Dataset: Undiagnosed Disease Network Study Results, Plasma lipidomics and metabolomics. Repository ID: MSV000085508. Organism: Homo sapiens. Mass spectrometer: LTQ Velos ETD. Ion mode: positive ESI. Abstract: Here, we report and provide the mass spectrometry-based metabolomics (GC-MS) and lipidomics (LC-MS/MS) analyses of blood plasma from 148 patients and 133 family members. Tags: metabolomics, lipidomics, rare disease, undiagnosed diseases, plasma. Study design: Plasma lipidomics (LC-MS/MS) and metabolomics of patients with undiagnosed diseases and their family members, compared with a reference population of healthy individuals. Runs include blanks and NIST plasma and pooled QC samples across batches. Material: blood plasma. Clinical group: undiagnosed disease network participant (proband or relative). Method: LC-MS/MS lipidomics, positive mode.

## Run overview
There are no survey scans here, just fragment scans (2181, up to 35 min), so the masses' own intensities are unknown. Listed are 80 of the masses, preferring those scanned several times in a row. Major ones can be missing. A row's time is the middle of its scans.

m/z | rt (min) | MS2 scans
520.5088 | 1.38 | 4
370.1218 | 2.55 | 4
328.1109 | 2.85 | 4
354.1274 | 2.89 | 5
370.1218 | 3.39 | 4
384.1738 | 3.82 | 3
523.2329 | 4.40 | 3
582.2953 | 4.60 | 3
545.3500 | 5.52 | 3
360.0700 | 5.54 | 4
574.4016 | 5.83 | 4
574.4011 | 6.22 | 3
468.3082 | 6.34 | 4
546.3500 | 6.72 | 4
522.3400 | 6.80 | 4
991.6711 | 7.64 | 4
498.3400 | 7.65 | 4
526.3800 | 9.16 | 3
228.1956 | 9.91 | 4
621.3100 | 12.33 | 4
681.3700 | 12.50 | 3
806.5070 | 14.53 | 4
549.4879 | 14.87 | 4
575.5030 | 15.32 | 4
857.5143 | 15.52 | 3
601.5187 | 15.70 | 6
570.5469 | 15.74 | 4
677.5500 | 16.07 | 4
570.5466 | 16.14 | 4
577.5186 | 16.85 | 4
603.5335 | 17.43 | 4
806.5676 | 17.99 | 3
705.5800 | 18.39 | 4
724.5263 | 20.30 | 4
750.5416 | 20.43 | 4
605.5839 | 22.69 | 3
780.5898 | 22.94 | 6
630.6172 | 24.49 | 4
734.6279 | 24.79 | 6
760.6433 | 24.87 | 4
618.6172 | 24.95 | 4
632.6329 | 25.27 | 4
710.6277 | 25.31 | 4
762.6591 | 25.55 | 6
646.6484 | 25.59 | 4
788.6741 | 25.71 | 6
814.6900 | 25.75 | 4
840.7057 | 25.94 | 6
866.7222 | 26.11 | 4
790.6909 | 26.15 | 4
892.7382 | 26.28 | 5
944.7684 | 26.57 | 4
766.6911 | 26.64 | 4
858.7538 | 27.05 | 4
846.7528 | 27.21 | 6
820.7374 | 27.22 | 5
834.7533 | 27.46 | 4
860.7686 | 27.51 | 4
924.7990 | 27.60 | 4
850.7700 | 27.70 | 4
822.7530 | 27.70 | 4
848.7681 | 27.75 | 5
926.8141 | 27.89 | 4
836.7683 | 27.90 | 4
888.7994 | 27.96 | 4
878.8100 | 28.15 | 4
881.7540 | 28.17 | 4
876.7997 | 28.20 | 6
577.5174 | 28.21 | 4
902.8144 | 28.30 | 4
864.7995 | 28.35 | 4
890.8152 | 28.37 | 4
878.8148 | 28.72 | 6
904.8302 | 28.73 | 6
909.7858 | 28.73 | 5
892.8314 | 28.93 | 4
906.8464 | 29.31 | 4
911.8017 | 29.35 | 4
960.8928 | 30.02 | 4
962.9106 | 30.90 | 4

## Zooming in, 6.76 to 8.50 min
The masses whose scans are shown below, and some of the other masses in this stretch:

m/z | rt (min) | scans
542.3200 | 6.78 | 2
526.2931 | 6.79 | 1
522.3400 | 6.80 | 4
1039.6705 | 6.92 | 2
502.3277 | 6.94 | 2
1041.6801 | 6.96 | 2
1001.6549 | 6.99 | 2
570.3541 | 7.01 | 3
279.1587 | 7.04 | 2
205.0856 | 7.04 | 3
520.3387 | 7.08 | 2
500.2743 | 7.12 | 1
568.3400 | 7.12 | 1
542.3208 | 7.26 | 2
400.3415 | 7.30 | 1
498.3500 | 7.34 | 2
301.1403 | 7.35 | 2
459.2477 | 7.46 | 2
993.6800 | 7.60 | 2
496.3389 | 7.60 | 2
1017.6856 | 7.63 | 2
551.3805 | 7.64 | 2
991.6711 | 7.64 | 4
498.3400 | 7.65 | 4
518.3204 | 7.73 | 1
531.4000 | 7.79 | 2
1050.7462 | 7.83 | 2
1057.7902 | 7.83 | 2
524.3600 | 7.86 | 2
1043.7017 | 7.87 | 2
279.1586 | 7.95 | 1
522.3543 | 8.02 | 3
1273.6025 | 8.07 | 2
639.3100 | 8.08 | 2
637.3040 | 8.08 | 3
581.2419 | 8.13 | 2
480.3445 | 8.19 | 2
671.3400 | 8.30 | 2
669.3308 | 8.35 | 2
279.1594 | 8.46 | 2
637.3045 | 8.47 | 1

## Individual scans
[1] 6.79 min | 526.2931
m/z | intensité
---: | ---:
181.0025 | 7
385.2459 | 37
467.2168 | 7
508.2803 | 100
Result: [M+H]+ of C30H35N7O2; a weak lead is Almonertinib, C=CC(=O)Nc1cc(Nc2nccc(-c3cn(C4CC4)c4ccccc34)n2)c(OC)cc1N(C)CCN(C)C or something close to it. A better scan would help confirm this.
Possible structures for C30H35N7O2 [M+H]+ (probability): 16% Almonertinib, C=CC(=O)Nc1cc(Nc2nccc(-c3cn(C4CC4)c4ccccc34)n2)c(OC)cc1N(C)CCN(C)C; 84% other
Annotated peaks: 385.2459: C21H31N5O2+•; 467.2168: C27H27N6O2+ (C3H9N lost); 508.2803: C30H34N7O+ (H2O lost)

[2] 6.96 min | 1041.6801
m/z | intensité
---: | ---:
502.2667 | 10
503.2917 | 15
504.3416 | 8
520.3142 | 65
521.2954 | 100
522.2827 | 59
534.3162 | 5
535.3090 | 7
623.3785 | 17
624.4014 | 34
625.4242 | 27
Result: Best ion formula, uncertain: C52H101N2O14P2+. The selected precursor is its M+2 isotope peak.

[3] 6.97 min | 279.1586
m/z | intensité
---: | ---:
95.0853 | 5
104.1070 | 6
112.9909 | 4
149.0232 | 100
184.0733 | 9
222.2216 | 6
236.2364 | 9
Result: Likely formula C16H22O4 ([M+H]+, ion C16H23O4+). Class: Benzene and substituted derivatives. A better scan would help confirm this.
Possible structures for C16H22O4 [M+H]+ (probability): 23% Diisobutyl phthalate, CC(C)COC(=O)c1ccccc1C(=O)OCC(C)C; 4% Dibutyl phthalate, CCCCOC(=O)c1ccccc1C(=O)OCCCC; 4% Octyl hydrogen phthalate, CCCCCCCCOC(=O)c1ccccc1C(=O)O; 69% other
Annotated peaks: 95.0853: C7H11+; 149.0232: C8H5O3+

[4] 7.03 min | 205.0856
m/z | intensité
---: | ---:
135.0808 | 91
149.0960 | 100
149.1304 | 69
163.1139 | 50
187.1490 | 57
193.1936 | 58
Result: Best ion formula, uncertain: C12H13O3+.

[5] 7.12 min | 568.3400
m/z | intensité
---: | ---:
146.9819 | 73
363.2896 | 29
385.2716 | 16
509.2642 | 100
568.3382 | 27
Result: Likely the lipid LPC 20:3 (C28H52NO7P, [M+Na]+).
Annotated peaks: 146.9819: C2H5NaO4P+; 363.2896: C23H39O3+; 509.2642: C25H43NaO7P+ (C3H9N lost); 568.3382: precursor

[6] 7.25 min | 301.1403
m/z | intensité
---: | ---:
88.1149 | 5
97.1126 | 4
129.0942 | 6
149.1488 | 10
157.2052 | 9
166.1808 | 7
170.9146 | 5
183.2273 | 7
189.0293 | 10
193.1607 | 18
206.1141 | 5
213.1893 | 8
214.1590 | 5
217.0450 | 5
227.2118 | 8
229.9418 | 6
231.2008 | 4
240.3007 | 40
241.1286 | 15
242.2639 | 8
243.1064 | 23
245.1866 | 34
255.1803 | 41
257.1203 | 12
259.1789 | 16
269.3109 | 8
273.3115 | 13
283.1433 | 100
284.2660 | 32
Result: Composition C16H22NaO4+; not identified further. This ion alone may not settle the call. Some main peaks are unassigned, so the spectrum may be mixed.

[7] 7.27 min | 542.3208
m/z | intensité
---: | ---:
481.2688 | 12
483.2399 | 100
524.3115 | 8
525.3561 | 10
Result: Best ion formula, uncertain: C26H50NNaO7P+.

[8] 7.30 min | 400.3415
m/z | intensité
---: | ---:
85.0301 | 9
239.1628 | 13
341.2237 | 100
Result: Best ion formula, uncertain: C23H46NO4+. Some main peaks are unassigned, so the spectrum may be mixed.

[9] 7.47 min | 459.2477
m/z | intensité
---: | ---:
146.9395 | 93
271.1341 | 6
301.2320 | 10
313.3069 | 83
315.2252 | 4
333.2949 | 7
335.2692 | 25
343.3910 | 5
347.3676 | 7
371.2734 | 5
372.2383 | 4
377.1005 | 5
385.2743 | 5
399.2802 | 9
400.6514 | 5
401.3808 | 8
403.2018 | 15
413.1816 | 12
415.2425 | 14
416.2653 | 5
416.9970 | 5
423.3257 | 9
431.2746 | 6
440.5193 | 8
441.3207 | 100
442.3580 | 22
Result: Best ion formula, uncertain: C21H41NaO7P+. A better scan would help confirm this. Some main peaks are unassigned, so the spectrum may be mixed.

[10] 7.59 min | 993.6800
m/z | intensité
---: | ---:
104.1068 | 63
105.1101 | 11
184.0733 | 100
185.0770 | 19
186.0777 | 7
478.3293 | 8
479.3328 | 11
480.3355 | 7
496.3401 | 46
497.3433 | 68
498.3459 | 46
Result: Best ion formula, uncertain: C48H101N2O14P2+. The selected precursor is its M+2 isotope peak.

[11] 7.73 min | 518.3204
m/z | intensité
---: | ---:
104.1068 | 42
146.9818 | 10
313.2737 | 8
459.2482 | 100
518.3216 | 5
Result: Likely the lipid LPC 16:0 (C24H50NO7P, [M+Na]+).
Annotated peaks: 104.1068: C5H14NO+; 146.9818: C2H5NaO4P+; 313.2737: C19H37O3+; 459.2482: C21H41NaO7P+ (C3H9N lost); 518.3216: precursor

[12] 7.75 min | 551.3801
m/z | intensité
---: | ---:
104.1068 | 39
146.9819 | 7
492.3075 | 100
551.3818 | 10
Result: Neutral losses: C3H9N to 492.3075. Small ions: 104.1068 C5H14NO+.

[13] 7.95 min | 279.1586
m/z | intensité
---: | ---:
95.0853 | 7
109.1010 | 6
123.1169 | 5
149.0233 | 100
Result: [M+H]+ of C16H22O4; a weak lead is Dibutyl phthalate, CCCCOC(=O)c1ccccc1C(=O)OCCCC or something close to it. Class: Benzene and substituted derivatives.
Annotated peaks: 95.0853: C7H11+; 109.1010: C8H13+; 123.1169: C9H15+; 149.0233: C8H5O3+

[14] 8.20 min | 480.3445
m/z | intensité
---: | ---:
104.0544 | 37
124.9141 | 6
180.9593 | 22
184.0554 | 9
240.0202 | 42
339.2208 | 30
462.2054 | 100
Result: Composition C24H51NO6P+; not identified further. A better scan would help confirm this.

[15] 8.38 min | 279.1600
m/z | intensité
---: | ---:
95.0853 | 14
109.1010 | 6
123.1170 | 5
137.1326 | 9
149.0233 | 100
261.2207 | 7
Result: Likely formula C16H22O4 ([M+H]+, ion C16H23O4+).
Annotated peaks: 95.0853: C7H11+; 109.1010: C8H13+; 123.1170: C9H15+; 137.1326: C10H17+; 149.0233: C8H5O3+

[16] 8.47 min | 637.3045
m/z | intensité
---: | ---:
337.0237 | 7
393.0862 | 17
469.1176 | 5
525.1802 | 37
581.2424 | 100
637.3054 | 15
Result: [M+H]+ of C33H50O8P2; best candidate, uncertain: CC(C)(C)c1ccc(OP2(=O)OCC3(CO2)COP(=O)(Oc2ccc(C(C)(C)C)cc2C(C)(C)C)OC3)c(C(C)(C)C)c1. A better scan would help confirm this.
Possible structures for C33H50O8P2 [M+H]+ (probability): 60% CC(C)(C)c1ccc(OP2(=O)OCC3(CO2)COP(=O)(Oc2ccc(C(C)(C)C)cc2C(C)(C)C)OC3)c(C(C)(C)C)c1; 40% other
Annotated peaks: 337.0237: C11H15O8P2+; 393.0862: C15H23O8P2+; 469.1176: C21H27O8P2+; 525.1802: C25H35O8P2+; 581.2424: C29H43O8P2+ (C4H8 lost); 637.3054: precursor

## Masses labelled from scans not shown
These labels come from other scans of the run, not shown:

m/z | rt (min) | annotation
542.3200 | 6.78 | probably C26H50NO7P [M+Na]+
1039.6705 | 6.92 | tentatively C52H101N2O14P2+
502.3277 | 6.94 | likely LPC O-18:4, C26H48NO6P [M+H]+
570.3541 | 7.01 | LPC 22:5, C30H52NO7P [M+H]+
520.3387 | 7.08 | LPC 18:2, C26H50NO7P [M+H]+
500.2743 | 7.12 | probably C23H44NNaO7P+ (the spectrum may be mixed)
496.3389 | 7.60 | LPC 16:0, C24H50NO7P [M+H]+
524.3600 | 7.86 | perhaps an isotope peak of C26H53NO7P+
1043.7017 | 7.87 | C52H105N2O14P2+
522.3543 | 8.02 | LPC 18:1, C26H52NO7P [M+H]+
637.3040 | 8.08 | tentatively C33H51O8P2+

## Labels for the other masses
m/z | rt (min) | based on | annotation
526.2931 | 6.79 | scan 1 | tentatively Almonertinib or an isomer, C30H35N7O2 [M+H]+
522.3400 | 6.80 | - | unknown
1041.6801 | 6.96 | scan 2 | perhaps an isotope peak of C52H101N2O14P2+
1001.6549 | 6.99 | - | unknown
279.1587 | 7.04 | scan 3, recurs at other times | probably C16H22O4 [M+H]+ (perhaps background, or a peak's tail)
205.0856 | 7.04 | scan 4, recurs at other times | tentatively C12H13O3+ (perhaps background, or a peak's tail)
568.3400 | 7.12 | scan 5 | likely LPC 20:3, C28H52NO7P [M+Na]+
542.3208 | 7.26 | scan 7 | tentatively C26H50NNaO7P+
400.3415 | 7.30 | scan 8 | tentatively C23H46NO4+ (the spectrum may be mixed)
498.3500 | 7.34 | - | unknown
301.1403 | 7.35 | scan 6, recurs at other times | probably C16H22NaO4+ (the spectrum may be mixed) (perhaps background, or a peak's tail)
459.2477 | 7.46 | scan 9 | tentatively C21H41NaO7P+ (the spectrum may be mixed)
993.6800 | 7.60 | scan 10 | perhaps an isotope peak of C48H101N2O14P2+
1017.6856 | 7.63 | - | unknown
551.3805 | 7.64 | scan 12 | unknown
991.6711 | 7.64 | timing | probably [2M+H]+ of the molecule that gives 496.3389 (LPC 16:0)
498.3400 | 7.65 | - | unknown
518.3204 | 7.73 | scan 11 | likely LPC 16:0, C24H50NO7P [M+Na]+
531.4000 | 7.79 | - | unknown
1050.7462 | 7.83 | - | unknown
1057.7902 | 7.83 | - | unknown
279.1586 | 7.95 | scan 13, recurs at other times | tentatively Dibutyl phthalate or an isomer, C16H22O4 [M+H]+, usually a lab contaminant (perhaps background, or a peak's tail)
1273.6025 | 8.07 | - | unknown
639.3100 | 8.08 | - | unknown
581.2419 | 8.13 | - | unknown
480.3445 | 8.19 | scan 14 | probably C24H51NO6P+
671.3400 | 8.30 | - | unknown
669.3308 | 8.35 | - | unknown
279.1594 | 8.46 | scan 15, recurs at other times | probably C16H22O4 [M+H]+ (perhaps background, or a peak's tail)
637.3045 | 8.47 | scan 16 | tentatively CC(C)(C)c1ccc(OP2(=O)OCC3(CO2)COP(=O)(Oc2ccc(C(C)(C)C)cc2C(C)(C)C)OC3)c(C(C)(C)C)c1, C33H50O8P2 [M+H]+, usually a lab contaminant

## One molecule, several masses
- At 7.60 min, 2 masses probably come from one molecule, LPC 16:0 (C24H50NO7P): 496.3389 [M+H]+ and 991.6711 [2M+H]+.